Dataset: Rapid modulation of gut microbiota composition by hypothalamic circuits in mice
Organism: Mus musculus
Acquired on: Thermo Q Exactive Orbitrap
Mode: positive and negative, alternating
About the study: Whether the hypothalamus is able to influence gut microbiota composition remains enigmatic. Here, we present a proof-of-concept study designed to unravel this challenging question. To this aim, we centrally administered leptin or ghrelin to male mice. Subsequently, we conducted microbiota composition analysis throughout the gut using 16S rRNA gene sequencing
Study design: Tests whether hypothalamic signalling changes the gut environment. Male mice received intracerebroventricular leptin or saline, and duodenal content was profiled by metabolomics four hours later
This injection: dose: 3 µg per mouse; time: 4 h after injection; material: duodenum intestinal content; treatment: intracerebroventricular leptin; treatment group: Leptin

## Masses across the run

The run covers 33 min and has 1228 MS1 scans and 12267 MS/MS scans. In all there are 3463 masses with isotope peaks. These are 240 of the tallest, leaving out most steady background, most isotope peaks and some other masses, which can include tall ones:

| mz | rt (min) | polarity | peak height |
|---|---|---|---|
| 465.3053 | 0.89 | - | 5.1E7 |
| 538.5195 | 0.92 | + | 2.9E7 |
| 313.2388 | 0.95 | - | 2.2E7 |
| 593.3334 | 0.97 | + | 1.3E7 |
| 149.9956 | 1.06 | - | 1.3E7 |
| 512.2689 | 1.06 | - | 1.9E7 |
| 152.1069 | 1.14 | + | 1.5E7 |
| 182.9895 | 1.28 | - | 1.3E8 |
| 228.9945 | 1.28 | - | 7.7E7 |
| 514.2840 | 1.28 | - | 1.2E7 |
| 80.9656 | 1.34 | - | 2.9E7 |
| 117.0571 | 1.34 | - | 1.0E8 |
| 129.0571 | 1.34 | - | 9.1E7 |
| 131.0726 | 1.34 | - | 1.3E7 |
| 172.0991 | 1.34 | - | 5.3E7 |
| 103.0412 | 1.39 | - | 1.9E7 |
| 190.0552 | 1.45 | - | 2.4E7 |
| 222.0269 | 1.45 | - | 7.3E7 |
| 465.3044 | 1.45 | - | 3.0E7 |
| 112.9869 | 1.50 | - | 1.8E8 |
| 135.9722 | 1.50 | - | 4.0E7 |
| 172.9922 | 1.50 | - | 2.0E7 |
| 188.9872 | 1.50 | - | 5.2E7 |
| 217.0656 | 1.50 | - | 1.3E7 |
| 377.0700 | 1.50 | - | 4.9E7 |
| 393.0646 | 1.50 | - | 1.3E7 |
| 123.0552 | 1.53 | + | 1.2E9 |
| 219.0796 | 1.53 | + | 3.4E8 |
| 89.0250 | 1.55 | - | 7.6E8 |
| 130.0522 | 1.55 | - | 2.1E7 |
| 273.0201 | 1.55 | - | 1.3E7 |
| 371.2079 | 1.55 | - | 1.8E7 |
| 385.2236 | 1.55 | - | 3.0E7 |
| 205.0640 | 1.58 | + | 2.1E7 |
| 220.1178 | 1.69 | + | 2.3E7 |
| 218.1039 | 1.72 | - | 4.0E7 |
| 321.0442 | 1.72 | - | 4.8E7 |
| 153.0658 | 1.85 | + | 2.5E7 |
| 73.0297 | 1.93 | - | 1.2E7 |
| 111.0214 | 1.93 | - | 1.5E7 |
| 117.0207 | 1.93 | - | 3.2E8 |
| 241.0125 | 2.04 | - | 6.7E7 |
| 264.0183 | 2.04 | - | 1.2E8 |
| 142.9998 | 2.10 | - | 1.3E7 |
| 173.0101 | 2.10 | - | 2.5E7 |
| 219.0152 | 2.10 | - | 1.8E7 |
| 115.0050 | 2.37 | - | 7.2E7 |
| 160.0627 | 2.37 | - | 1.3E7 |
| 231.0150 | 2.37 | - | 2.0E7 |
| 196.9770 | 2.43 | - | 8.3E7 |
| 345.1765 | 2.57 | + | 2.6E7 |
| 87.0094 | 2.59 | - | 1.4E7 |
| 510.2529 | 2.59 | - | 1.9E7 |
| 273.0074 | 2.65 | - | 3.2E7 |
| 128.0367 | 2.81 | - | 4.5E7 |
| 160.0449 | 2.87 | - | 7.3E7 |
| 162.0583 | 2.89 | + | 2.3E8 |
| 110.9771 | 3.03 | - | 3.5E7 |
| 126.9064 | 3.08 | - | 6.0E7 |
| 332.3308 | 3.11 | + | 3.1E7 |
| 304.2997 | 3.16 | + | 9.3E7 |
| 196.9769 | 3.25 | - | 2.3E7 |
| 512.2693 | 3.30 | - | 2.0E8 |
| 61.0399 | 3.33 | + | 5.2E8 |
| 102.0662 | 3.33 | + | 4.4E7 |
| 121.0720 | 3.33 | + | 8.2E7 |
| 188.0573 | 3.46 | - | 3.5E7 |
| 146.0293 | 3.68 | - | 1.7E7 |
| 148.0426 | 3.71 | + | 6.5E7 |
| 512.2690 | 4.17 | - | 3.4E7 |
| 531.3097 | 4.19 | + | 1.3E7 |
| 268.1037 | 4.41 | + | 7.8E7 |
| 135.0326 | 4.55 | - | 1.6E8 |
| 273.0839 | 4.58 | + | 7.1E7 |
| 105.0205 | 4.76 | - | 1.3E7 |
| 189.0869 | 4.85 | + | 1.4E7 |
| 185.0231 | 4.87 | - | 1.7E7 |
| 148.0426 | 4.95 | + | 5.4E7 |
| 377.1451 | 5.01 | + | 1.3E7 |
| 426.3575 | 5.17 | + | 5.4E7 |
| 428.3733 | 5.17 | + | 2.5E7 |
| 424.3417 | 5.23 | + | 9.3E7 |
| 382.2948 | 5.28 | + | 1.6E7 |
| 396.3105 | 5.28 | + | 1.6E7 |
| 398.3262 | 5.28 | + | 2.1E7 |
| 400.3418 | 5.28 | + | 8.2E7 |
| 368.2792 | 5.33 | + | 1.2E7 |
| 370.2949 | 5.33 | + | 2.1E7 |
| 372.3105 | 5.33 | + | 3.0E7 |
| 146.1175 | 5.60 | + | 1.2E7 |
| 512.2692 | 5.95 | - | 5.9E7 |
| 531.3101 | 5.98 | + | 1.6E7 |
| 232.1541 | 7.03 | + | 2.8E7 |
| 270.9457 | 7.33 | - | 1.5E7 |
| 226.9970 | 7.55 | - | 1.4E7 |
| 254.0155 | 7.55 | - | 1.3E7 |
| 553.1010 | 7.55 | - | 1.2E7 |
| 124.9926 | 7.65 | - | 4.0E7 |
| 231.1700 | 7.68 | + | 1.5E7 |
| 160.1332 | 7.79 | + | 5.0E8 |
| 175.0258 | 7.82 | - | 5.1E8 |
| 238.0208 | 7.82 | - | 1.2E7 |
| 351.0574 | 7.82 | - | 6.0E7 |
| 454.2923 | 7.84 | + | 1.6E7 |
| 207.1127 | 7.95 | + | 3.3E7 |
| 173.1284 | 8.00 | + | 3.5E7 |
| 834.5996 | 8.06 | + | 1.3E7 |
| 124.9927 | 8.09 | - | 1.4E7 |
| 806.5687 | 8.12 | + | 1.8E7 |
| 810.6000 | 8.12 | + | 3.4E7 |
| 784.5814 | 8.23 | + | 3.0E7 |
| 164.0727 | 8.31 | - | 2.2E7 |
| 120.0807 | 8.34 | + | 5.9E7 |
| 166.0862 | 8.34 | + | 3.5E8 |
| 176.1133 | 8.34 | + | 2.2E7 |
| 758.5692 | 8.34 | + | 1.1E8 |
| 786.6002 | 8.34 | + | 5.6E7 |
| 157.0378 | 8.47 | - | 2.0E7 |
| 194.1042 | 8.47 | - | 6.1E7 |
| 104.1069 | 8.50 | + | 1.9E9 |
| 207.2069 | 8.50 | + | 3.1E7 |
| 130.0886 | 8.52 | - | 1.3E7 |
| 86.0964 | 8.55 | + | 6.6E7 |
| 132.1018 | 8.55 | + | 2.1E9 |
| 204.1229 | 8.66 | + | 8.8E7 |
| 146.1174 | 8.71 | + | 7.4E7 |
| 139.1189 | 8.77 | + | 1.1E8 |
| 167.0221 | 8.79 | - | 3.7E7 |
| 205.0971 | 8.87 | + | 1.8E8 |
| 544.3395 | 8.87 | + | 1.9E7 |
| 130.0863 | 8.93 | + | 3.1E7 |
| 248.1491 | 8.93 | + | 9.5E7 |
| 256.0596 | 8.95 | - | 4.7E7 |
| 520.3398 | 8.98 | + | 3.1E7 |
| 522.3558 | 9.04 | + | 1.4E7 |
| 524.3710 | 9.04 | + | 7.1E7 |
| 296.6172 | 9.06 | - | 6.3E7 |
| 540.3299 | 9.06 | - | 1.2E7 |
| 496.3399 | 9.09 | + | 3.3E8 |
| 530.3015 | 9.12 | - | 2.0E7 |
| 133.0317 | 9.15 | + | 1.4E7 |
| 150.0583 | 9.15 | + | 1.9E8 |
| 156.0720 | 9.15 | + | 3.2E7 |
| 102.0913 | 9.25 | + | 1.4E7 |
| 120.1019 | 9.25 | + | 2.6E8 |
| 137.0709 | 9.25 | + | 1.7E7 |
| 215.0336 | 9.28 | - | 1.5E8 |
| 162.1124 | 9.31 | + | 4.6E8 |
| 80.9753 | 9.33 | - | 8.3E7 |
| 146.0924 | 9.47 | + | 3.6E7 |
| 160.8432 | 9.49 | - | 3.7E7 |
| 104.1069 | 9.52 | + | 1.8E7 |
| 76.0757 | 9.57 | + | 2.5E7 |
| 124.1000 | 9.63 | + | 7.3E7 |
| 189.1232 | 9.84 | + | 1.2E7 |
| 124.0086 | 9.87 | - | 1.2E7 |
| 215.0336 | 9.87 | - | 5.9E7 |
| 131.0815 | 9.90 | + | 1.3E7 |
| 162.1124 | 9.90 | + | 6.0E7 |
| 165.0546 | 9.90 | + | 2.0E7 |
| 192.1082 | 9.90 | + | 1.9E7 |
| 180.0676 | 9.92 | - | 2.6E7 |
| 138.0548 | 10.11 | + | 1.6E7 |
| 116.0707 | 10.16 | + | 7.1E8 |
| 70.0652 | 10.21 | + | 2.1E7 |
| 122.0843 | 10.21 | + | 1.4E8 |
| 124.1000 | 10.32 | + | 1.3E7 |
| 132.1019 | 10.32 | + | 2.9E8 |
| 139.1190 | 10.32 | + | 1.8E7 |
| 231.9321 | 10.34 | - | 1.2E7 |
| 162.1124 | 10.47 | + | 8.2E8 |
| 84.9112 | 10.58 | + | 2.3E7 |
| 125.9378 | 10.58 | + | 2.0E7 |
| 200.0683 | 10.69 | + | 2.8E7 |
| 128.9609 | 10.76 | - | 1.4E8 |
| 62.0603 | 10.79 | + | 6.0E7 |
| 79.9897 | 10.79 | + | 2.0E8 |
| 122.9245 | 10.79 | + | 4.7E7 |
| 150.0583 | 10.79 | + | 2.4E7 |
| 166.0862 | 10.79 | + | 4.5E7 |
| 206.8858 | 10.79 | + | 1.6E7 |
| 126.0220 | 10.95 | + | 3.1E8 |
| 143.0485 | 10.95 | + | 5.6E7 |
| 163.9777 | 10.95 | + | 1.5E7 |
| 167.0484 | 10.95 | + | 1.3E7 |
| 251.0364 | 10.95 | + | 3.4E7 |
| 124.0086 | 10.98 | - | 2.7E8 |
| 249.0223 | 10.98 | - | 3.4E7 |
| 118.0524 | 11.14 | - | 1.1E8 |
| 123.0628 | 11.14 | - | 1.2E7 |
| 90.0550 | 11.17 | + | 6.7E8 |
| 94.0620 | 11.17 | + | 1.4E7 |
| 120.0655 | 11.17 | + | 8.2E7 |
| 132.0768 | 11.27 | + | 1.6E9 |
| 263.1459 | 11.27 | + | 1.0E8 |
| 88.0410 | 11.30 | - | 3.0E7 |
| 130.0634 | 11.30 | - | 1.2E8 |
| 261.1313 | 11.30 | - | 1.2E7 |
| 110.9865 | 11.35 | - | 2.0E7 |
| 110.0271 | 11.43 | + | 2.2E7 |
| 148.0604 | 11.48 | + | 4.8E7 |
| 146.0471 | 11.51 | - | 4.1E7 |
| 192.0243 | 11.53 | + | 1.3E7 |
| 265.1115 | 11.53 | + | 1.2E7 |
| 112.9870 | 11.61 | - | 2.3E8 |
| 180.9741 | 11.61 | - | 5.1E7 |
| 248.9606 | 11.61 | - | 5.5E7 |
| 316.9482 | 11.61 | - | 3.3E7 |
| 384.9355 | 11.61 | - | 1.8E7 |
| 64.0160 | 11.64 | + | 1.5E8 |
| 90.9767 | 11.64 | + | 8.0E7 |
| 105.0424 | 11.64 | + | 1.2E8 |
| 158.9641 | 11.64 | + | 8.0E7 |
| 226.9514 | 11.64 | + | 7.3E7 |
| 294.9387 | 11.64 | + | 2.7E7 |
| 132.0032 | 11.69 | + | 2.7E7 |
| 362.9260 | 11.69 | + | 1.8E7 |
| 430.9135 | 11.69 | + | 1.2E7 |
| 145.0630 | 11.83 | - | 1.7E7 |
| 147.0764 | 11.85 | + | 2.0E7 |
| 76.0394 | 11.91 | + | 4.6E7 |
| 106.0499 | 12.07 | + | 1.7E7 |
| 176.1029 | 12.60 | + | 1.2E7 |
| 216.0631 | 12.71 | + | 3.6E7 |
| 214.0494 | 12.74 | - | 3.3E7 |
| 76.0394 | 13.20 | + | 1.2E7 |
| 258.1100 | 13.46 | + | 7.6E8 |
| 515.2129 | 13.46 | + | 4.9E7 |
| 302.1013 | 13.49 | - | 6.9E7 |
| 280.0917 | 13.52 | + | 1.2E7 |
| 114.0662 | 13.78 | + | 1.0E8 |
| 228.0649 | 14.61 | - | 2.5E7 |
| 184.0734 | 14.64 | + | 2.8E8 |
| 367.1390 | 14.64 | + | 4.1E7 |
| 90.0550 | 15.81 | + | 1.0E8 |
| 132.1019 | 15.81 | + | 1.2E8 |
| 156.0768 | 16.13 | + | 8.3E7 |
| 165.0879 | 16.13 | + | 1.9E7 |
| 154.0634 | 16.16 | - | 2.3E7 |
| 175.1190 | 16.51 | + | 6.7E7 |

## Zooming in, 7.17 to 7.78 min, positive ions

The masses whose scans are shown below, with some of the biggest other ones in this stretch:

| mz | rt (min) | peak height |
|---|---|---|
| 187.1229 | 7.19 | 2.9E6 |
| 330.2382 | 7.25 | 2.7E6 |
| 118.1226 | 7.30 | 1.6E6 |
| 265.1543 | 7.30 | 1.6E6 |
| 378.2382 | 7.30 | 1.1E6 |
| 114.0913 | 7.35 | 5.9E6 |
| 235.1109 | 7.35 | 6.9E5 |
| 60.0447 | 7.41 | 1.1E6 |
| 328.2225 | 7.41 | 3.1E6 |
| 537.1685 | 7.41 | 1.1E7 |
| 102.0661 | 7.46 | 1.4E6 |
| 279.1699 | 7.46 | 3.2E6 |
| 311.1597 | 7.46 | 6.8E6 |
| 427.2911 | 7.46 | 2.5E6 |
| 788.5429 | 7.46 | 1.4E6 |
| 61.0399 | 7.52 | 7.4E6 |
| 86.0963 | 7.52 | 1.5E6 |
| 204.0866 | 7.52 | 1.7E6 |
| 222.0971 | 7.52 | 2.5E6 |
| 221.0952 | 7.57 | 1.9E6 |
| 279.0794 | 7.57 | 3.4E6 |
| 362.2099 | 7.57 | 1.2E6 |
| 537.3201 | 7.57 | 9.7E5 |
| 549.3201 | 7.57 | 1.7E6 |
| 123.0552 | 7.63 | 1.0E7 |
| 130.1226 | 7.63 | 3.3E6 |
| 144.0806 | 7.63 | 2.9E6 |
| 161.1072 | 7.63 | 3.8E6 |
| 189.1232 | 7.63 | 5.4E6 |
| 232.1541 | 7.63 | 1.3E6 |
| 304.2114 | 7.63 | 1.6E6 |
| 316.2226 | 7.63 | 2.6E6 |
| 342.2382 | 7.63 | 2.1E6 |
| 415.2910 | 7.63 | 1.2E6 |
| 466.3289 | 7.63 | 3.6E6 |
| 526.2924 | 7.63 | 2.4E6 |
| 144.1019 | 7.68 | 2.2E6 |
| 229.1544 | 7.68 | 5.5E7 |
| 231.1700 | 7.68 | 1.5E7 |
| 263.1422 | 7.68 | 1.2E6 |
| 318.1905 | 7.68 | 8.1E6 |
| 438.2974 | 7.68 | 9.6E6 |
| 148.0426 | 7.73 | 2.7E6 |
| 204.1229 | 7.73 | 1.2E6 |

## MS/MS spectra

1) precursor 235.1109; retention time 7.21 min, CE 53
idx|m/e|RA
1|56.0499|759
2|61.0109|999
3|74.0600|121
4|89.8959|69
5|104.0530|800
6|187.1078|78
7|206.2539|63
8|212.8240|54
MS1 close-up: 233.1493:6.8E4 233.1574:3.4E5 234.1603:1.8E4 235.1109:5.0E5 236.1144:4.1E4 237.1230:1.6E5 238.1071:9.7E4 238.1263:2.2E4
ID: Ion C9H19N2O3S+, likely [M+H]+ of C9H18N2O3S; structure open.
Peak formulas, by exact mass: m/z 56.0499 C3H6N+; m/z 61.0109 C2H5S+; m/z 74.0600 C3H8NO+; m/z 104.0530 C4H10NS+; m/z 187.1078 C8H15N2O3+

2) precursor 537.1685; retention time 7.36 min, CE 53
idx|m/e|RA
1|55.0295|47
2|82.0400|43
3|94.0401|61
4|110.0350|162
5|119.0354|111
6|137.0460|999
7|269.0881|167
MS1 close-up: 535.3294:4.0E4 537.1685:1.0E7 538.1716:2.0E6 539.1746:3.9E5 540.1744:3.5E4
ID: Ion formula C20H25N8O10+; adduct and structure open. Likely class: Purine nucleosides.
Peak formulas, by exact mass: m/z 55.0295 C2H3N2+; m/z 82.0400 C3H4N3+; m/z 94.0401 C4H4N3+; m/z 110.0350 C4H4N3O+; m/z 119.0354 C5H3N4+; m/z 137.0460 C5H5N4O+; m/z 269.0881 C10H13N4O5+

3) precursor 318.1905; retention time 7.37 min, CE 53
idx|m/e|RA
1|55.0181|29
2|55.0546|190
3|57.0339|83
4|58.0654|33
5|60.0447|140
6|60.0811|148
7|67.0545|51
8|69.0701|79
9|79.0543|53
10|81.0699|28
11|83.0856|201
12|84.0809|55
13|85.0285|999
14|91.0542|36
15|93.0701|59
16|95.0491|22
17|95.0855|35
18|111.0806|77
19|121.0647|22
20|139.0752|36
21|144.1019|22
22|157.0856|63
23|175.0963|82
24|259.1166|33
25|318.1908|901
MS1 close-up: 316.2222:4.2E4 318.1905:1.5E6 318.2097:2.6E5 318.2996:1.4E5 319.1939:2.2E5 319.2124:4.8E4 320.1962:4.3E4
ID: Level 3: CAR 8:1;O2 | C15H27NO6 | [M+H]+.
Peak formulas, by exact mass: m/z 55.0546 C4H7+; m/z 57.0339 C3H5O+; m/z 60.0447 C2H6NO+; m/z 60.0811 C3H10N+; m/z 67.0545 C5H7+; m/z 69.0701 C5H9+; m/z 79.0543 C6H7+; m/z 83.0856 C6H11+; m/z 84.0809 C5H10N+; m/z 85.0285 C4H5O2+; m/z 93.0701 C7H9+; m/z 111.0806 C7H11O+; m/z 157.0856 C8H13O3+; m/z 175.0963 C8H15O4+; m/z 318.1908 precursor

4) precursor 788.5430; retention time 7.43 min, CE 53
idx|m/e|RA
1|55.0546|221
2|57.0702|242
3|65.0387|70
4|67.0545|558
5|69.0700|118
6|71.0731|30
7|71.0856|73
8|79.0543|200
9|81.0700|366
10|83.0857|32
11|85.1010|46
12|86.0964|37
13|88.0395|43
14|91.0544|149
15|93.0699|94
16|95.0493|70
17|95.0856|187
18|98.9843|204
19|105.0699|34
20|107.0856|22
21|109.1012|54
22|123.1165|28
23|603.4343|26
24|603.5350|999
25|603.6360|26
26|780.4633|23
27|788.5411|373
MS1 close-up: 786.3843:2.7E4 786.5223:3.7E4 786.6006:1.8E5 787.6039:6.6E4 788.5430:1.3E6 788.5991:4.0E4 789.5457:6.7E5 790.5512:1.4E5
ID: [M+H]+ of PS 36:2, C42H78NO10P (rule-based lipid annotation).
Peak formulas, by exact mass: m/z 55.0546 C4H7+; m/z 57.0702 C4H9+; m/z 65.0387 C5H5+; m/z 67.0545 C5H7+; m/z 69.0700 C5H9+; m/z 71.0856 C5H11+; m/z 79.0543 C6H7+; m/z 81.0700 C6H9+; m/z 85.1010 C6H13+; m/z 88.0395 C3H6NO2+; m/z 91.0544 C7H7+; m/z 93.0699 C7H9+; m/z 95.0493 C6H7O+; m/z 95.0856 C7H11+; m/z 98.9843 H4O4P+; m/z 109.1012 C8H13+; m/z 603.5350 C39H71O4+; m/z 788.5411 precursor

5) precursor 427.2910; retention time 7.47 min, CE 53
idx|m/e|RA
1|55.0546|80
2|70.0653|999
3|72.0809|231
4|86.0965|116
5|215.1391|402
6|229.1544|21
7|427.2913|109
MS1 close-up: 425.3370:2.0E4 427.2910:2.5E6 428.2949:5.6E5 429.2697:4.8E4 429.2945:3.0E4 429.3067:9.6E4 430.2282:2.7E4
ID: Ion C21H39N4O5+, likely [M+H]+ of C21H38N4O5; structure open. Likely class: Polypeptides.
Peak formulas, by exact mass: m/z 55.0546 C4H7+; m/z 70.0653 C4H8N+; m/z 72.0809 C4H10N+; m/z 86.0965 C5H12N+; m/z 215.1391 C10H19N2O3+; m/z 427.2913 precursor
Possible structures for C21H38N4O5 [M+H]+ (probability): CC(C)CC(NC(=O)C(N)C(C)C)C(=O)N1CCCC1C(=O)NC(C(=O)O)C(C)C 0.15; CCC(C)C(NC(=O)C(N)C(C)C)C(=O)N1CCCC1C(=O)NC(C(=O)O)C(C)C (in silico) 0.07; not listed 0.78

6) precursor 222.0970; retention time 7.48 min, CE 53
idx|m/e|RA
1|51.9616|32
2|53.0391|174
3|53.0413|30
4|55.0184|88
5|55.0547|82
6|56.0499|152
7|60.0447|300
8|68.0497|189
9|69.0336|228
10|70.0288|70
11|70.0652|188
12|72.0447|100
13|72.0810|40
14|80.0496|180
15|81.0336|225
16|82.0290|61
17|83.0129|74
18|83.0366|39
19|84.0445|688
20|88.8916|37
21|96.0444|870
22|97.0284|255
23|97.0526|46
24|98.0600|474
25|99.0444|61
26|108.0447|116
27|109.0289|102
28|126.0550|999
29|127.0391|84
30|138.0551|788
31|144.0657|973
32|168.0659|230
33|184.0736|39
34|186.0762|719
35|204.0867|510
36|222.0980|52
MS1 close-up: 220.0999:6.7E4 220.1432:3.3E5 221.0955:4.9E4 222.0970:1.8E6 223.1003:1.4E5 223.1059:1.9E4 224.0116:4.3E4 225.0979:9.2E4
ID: Ion C8H16NO6+, likely [M+H]+ of C8H15NO6; structure open. Likely class: Organooxygen compounds.
Peak formulas, by exact mass: m/z 53.0391 C4H5+; m/z 55.0184 C3H3O+; m/z 55.0547 C4H7+; m/z 56.0499 C3H6N+; m/z 60.0447 C2H6NO+; m/z 68.0497 C4H6N+; m/z 69.0336 C4H5O+; m/z 70.0288 C3H4NO+; m/z 70.0652 C4H8N+; m/z 72.0447 C3H6NO+; m/z 80.0496 C5H6N+; m/z 81.0336 C5H5O+; m/z 82.0290 C4H4NO+; m/z 83.0129 C4H3O2+; m/z 84.0445 C4H6NO+; m/z 96.0444 C5H6NO+; m/z 97.0284 C5H5O2+; m/z 98.0600 C5H8NO+; m/z 99.0444 C5H7O2+; m/z 108.0447 C6H6NO+; m/z 109.0289 C6H5O2+; m/z 126.0550 C6H8NO2+; m/z 127.0391 C6H7O3+; m/z 138.0551 C7H8NO2+; m/z 144.0657 C6H10NO3+; m/z 168.0659 C8H10NO3+; m/z 186.0762 C8H12NO4+; m/z 204.0867 C8H14NO5+; m/z 222.0980 precursor
Possible structures for C8H15NO6 [M+H]+ (probability): N-acetylglucosamine, CC(=O)NC1C(O)OC(CO)C(O)C1O 0.37; N-Acetyl-D-Mannosamine, CC(=O)NC(C=O)C(O)C(O)C(O)CO 0.11; CC(=O)NC(C(=O)C(O)CO)C(O)CO 0.04; not listed 0.48

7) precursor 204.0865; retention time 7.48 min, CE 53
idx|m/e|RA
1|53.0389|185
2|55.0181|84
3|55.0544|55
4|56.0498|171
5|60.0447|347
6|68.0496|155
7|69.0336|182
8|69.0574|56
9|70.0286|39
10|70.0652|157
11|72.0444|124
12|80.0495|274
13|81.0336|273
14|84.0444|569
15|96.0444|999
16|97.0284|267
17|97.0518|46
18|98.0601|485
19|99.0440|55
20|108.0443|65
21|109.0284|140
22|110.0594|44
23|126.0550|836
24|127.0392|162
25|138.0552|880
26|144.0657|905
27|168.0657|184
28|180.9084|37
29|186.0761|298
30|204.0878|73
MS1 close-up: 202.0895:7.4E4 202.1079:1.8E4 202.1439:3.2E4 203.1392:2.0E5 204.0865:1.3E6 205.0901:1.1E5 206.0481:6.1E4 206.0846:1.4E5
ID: Appears at about the same time as scan 6, and the two masses fit one molecule, C8H15NO6, as [M+H]+ there and [M+H-H2O]+ here. That would make the ion C8H14NO5+.
Peak formulas, by exact mass: m/z 53.0389 C4H5+; m/z 55.0181 C3H3O+; m/z 55.0544 C4H7+; m/z 56.0498 C3H6N+; m/z 60.0447 C2H6NO+; m/z 68.0496 C4H6N+; m/z 69.0336 C4H5O+; m/z 70.0652 C4H8N+; m/z 72.0444 C3H6NO+; m/z 80.0495 C5H6N+; m/z 81.0336 C5H5O+; m/z 84.0444 C4H6NO+; m/z 96.0444 C5H6NO+; m/z 97.0284 C5H5O2+; m/z 98.0601 C5H8NO+; m/z 99.0440 C5H7O2+; m/z 108.0443 C6H6NO+; m/z 109.0284 C6H5O2+; m/z 110.0594 C6H8NO+; m/z 126.0550 C6H8NO2+; m/z 127.0392 C6H7O3+; m/z 138.0552 C7H8NO2+; m/z 144.0657 C6H10NO3+; m/z 168.0657 C8H10NO3+; m/z 186.0761 C8H12NO4+; m/z 204.0878 precursor

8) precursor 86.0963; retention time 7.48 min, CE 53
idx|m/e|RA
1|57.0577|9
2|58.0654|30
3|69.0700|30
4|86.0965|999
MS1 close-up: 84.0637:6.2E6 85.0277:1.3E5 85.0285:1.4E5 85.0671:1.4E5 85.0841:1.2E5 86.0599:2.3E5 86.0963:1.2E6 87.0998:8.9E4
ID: Ion formula C5H12N+; adduct and structure open. Possibly formed in the source.
Peak formulas, by exact mass: m/z 58.0654 C3H8N+; m/z 69.0700 C5H9+; m/z 86.0965 precursor

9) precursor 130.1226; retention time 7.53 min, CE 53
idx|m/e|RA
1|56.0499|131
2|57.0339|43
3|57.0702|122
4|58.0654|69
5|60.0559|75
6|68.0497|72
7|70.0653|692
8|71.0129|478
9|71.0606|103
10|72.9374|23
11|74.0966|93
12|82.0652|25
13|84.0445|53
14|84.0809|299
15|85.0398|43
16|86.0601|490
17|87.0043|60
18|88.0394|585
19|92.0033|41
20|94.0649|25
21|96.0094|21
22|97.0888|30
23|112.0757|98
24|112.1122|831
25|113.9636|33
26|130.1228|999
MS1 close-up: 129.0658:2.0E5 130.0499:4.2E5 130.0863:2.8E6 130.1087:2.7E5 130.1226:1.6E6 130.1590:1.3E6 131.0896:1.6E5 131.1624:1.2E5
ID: Ion C7H16NO+, likely [M+H]+ of C7H15NO; structure open.
Peak formulas, by exact mass: m/z 56.0499 C3H6N+; m/z 57.0339 C3H5O+; m/z 57.0702 C4H9+; m/z 58.0654 C3H8N+; m/z 68.0497 C4H6N+; m/z 70.0653 C4H8N+; m/z 74.0966 C4H12N+; m/z 84.0809 C5H10N+; m/z 86.0601 C4H8NO+; m/z 112.1122 C7H14N+; m/z 130.1228 precursor

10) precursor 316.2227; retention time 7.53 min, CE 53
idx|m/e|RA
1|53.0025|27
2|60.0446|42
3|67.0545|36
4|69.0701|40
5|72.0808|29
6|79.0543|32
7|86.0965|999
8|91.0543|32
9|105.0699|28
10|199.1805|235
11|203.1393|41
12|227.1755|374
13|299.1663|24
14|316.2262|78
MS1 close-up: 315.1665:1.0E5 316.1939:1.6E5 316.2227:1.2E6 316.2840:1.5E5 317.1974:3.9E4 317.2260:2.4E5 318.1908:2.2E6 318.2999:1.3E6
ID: Ion C15H30N3O4+, likely [M+H]+ of C15H29N3O4; structure open. Likely class: Polypeptides.
Peak formulas, by exact mass: m/z 60.0446 C2H6NO+; m/z 86.0965 C5H12N+; m/z 199.1805 C11H23N2O+; m/z 203.1393 C9H19N2O3+; m/z 227.1755 C12H23N2O2+; m/z 316.2262 precursor
Possible structures for C15H29N3O4 [M+H]+ (probability): Ile-Ile-Ala, CCC(C)C(N)C(=O)NC(C(=O)NC(C)C(=O)O)C(C)CC 0.09; Leu-Leu-Ala, CC(C)CC(N)C(=O)NC(CC(C)C)C(=O)NC(C)C(=O)O 0.06; Ile-Leu-Ala, CCC(C)C(N)C(=O)NC(CC(C)C)C(=O)NC(C)C(=O)O 0.06; Leu-Ile-Ala, CCC(C)C(NC(=O)C(N)CC(C)C)C(=O)NC(C)C(=O)O 0.05; not listed 0.74

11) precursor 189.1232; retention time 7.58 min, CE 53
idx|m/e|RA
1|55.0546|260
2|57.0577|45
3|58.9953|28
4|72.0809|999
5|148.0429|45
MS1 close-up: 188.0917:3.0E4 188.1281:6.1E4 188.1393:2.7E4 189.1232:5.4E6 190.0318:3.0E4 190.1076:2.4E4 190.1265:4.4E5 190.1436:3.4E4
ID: Ion C8H17N2O3+, likely [M+H]+ of C8H16N2O3; structure open.
Peak formulas, by exact mass: m/z 55.0546 C4H7+; m/z 72.0809 C4H10N+
Possible structures for C8H16N2O3 [M+H]+ (probability): Val-L-Ala, CC(NC(=O)C(N)C(C)C)C(=O)O 0.37; not listed 0.63

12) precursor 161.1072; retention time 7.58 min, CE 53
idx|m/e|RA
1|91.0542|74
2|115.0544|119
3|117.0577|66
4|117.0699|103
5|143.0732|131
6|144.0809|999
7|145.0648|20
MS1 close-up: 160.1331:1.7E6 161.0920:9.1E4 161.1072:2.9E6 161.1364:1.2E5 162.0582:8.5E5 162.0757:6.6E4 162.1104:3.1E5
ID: Likely Tryptamine, NCCc1c[nH]c2ccccc12 (C10H12N2, [M+H]+). Likely class: Indoles and derivatives.
Peak formulas, by exact mass: m/z 91.0542 C7H7+; m/z 115.0544 C9H7+; m/z 117.0699 C9H9+; m/z 143.0732 C10H9N+•; m/z 144.0809 C10H10N+
Possible structures for C10H12N2 [M+H]+ (probability): Tryptamine, NCCc1c[nH]c2ccccc12 0.82; not listed 0.18

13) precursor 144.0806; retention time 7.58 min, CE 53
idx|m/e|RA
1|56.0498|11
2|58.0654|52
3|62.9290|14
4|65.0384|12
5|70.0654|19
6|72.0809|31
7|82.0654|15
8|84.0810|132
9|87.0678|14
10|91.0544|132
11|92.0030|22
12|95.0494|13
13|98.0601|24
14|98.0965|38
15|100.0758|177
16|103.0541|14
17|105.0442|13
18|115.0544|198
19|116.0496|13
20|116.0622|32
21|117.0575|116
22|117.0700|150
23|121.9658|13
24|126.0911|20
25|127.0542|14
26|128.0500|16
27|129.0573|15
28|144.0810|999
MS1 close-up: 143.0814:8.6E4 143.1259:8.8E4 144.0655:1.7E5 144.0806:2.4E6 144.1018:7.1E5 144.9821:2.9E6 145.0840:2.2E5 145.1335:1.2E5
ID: Elutes with scan 12, and together they fit one molecule, C10H12N2, as [M+H]+ there and [M+H-NH3]+ here. So this ion is probably C10H10N+.
Peak formulas, by exact mass: m/z 56.0498 C3H6N+; m/z 65.0384 C5H5+; m/z 91.0544 C7H7+; m/z 103.0541 C8H7+; m/z 115.0544 C9H7+; m/z 116.0496 C8H6N+; m/z 116.0622 C9H8+•; m/z 117.0575 C8H7N+•; m/z 117.0700 C9H9+; m/z 127.0542 C10H7+; m/z 128.0500 C9H6N+; m/z 144.0810 precursor

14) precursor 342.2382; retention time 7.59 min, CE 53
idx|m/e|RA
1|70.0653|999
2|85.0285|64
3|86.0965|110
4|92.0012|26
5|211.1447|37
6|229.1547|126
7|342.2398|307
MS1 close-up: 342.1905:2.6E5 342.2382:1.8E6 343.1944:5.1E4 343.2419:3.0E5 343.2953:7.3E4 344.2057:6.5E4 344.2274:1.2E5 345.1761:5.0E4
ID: Putatively diprotin A (C17H31N3O4, [M+H]+): CCC(C)C(N)C(=O)N1CCCC1C(=O)NC(C(=O)O)C(C)CC Regioisomers cannot be ruled out by MS2.
Peak formulas, by exact mass: m/z 70.0653 C4H8N+; m/z 86.0965 C5H12N+; m/z 211.1447 C11H19N2O2+; m/z 229.1547 C11H21N2O3+; m/z 342.2398 precursor

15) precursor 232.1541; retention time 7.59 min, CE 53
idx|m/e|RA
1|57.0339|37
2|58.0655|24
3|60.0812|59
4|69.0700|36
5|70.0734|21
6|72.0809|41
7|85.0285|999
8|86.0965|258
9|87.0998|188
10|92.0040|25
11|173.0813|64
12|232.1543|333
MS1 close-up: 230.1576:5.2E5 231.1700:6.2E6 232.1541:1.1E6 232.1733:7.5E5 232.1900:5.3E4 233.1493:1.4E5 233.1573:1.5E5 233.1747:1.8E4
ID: Lipid: CAR 4:0 (C11H21NO4, [M+H]+).
Peak formulas, by exact mass: m/z 60.0812 C3H10N+; m/z 72.0809 C4H10N+; m/z 85.0285 C4H5O2+; m/z 86.0965 C5H12N+; m/z 173.0813 C8H13O4+; m/z 232.1543 precursor

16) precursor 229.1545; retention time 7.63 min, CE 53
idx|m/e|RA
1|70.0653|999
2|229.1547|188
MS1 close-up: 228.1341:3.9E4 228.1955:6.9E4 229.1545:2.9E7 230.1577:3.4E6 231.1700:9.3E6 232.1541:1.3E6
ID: Ion formula C11H21N2O3+; adduct and structure open.
Peak formulas, by exact mass: m/z 70.0653 C4H8N+; m/z 229.1547 precursor

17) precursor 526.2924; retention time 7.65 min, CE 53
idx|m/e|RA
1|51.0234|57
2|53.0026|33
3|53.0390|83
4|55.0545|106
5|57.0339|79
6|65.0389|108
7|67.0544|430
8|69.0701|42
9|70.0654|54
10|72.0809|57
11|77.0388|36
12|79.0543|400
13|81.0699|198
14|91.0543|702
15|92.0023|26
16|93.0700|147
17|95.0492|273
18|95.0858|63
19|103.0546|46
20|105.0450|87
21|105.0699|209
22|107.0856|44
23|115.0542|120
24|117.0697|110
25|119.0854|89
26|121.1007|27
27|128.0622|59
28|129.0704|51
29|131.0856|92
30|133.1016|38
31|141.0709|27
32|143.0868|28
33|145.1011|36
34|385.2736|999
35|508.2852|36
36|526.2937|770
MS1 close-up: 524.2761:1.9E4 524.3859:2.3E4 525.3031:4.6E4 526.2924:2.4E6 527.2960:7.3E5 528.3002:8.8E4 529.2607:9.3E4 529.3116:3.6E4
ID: Lipid: LPE 22:6 (C27H44NO7P, [M+H]+).
Peak formulas, by exact mass: m/z 51.0234 C4H3+; m/z 53.0390 C4H5+; m/z 55.0545 C4H7+; m/z 57.0339 C3H5O+; m/z 65.0389 C5H5+; m/z 67.0544 C5H7+; m/z 69.0701 C5H9+; m/z 70.0654 C4H8N+; m/z 72.0809 C4H10N+; m/z 79.0543 C6H7+; m/z 81.0699 C6H9+; m/z 91.0543 C7H7+; m/z 93.0700 C7H9+; m/z 95.0492 C6H7O+; m/z 95.0858 C7H11+; m/z 103.0546 C8H7+; m/z 105.0699 C8H9+; m/z 107.0856 C8H11+; m/z 115.0542 C9H7+; m/z 117.0697 C9H9+; m/z 119.0854 C9H11+; m/z 129.0704 C10H9+; m/z 131.0856 C10H11+; m/z 385.2736 C25H37O3+; m/z 526.2937 precursor

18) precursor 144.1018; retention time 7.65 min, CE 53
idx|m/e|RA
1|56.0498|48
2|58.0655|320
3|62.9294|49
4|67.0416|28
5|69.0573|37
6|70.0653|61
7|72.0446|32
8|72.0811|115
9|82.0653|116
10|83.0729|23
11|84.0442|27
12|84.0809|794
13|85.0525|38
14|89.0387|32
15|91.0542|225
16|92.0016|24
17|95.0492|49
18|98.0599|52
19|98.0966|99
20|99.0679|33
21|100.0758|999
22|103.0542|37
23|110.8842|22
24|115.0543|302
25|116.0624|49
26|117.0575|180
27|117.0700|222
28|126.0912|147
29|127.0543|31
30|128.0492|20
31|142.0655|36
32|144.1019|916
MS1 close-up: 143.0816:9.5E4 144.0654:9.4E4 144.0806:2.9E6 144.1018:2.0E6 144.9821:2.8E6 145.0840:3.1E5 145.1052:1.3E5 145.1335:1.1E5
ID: Ion formula C7H14NO2+; adduct and structure open.
Peak formulas, by exact mass: m/z 56.0498 C3H6N+; m/z 58.0655 C3H8N+; m/z 70.0653 C4H8N+; m/z 72.0811 C4H10N+; m/z 82.0653 C5H8N+; m/z 84.0809 C5H10N+; m/z 91.0542 C7H7+; m/z 95.0492 C6H7O+; m/z 98.0599 C5H8NO+; m/z 98.0966 C6H12N+; m/z 100.0758 C5H10NO+; m/z 126.0912 C7H12NO+; m/z 144.1019 precursor

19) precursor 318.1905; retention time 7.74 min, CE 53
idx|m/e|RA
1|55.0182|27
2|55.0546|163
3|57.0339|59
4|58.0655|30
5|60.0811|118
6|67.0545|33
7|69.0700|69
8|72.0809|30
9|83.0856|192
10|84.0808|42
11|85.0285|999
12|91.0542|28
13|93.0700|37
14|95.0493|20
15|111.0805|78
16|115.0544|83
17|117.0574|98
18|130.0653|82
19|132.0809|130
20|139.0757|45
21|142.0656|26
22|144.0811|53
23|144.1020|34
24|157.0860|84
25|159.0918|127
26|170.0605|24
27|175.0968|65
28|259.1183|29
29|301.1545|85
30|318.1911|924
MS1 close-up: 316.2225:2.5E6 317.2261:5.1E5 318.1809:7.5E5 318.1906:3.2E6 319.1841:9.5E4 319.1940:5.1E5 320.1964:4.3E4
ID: Fragments are those of a acylcarnitine. Mass fits CAR 8:1;O2, C15H27NO6, as [M+H]+.
Peak formulas, by exact mass: m/z 55.0546 C4H7+; m/z 57.0339 C3H5O+; m/z 60.0811 C3H10N+; m/z 69.0700 C5H9+; m/z 83.0856 C6H11+; m/z 84.0808 C5H10N+; m/z 85.0285 C4H5O2+; m/z 111.0805 C7H11O+; m/z 115.0544 C9H7+; m/z 130.0653 C9H8N+; m/z 132.0809 C9H10N+; m/z 139.0757 C8H11O2+; m/z 144.0811 C10H10N+; m/z 157.0860 C8H13O3+; m/z 175.0968 C8H15O4+; m/z 318.1911 precursor

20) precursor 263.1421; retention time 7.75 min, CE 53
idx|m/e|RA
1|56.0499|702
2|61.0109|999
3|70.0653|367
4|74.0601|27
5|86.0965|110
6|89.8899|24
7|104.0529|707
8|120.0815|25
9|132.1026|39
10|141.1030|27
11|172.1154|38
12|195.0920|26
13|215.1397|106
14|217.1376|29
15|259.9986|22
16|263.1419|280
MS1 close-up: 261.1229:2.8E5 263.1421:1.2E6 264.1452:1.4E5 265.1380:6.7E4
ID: Ion C11H23N2O3S+, likely [M+H]+ of C11H22N2O3S; structure open. Likely class: Carboxylic acids and derivatives.
Peak formulas, by exact mass: m/z 56.0499 C3H6N+; m/z 61.0109 C2H5S+; m/z 70.0653 C4H8N+; m/z 86.0965 C5H12N+; m/z 104.0529 C4H10NS+; m/z 215.1397 C10H19N2O3+; m/z 263.1419 precursor

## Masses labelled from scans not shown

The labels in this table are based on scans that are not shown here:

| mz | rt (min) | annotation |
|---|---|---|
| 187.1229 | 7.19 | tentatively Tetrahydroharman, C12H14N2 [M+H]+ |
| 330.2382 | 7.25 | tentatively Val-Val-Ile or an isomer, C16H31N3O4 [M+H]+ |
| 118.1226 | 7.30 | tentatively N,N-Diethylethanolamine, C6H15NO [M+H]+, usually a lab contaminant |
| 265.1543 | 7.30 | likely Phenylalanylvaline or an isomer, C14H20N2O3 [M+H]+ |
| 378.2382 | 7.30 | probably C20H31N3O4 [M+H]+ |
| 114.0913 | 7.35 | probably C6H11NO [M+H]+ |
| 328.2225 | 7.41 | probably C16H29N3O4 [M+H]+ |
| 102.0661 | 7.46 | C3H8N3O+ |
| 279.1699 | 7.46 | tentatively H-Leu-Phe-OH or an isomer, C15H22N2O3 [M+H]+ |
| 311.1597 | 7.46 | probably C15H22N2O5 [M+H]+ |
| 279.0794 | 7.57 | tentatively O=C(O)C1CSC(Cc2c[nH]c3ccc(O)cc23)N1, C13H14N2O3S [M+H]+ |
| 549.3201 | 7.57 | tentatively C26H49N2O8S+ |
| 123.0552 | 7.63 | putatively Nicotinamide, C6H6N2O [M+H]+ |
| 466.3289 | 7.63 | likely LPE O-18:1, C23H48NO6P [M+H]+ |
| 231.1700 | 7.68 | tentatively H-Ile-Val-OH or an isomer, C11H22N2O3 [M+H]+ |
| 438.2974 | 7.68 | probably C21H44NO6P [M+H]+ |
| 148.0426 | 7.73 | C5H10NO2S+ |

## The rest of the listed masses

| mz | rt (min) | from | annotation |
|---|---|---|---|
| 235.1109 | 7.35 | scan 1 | probably C9H18N2O3S [M+H]+ |
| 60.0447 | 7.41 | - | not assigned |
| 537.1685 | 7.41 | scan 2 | C20H25N8O10+ |
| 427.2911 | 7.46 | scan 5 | probably C21H38N4O5 [M+H]+ |
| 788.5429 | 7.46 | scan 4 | PS 36:2, C42H78NO10P [M+H]+ |
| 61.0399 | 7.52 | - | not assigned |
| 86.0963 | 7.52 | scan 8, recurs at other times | C5H12N+ (perhaps background, or a peak's tail) |
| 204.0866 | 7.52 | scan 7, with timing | probably [M+H-H2O]+ of the molecule that gives 222.0971 (C8H15NO6) |
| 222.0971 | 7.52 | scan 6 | probably C8H15NO6 [M+H]+ |
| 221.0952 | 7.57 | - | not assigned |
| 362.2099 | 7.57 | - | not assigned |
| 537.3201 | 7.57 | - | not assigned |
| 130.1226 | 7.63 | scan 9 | probably C7H15NO [M+H]+ |
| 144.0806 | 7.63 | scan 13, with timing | probably [M+H-NH3]+ of the molecule that gives 161.1072 (likely Tryptamine) |
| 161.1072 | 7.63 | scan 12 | likely Tryptamine, C10H12N2 [M+H]+ |
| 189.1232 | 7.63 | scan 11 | probably C8H16N2O3 [M+H]+ |
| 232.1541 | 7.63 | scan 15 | CAR 4:0, C11H21NO4 [M+H]+ |
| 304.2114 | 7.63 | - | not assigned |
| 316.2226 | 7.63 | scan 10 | probably C15H29N3O4 [M+H]+ |
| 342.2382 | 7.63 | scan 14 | putatively diprotin A or an isomer, C17H31N3O4 [M+H]+ |
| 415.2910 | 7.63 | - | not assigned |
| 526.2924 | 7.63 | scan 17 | LPE 22:6, C27H44NO7P [M+H]+ |
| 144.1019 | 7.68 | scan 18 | C7H14NO2+ |
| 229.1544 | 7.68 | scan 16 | C11H21N2O3+ |
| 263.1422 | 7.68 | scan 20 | probably C11H22N2O3S [M+H]+ |
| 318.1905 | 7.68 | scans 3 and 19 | CAR 8:1;O2, C15H27NO6 [M+H]+ |
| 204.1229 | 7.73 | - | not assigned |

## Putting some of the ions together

- At 7.52 min, 2 masses probably come from one molecule, C8H15NO6: 222.0971 [M+H]+ and 204.0866 [M+H-H2O]+.
- At 7.63 min, 2 masses probably come from one molecule, likely Tryptamine (C10H12N2): 161.1072 [M+H]+ and 144.0806 [M+H-NH3]+.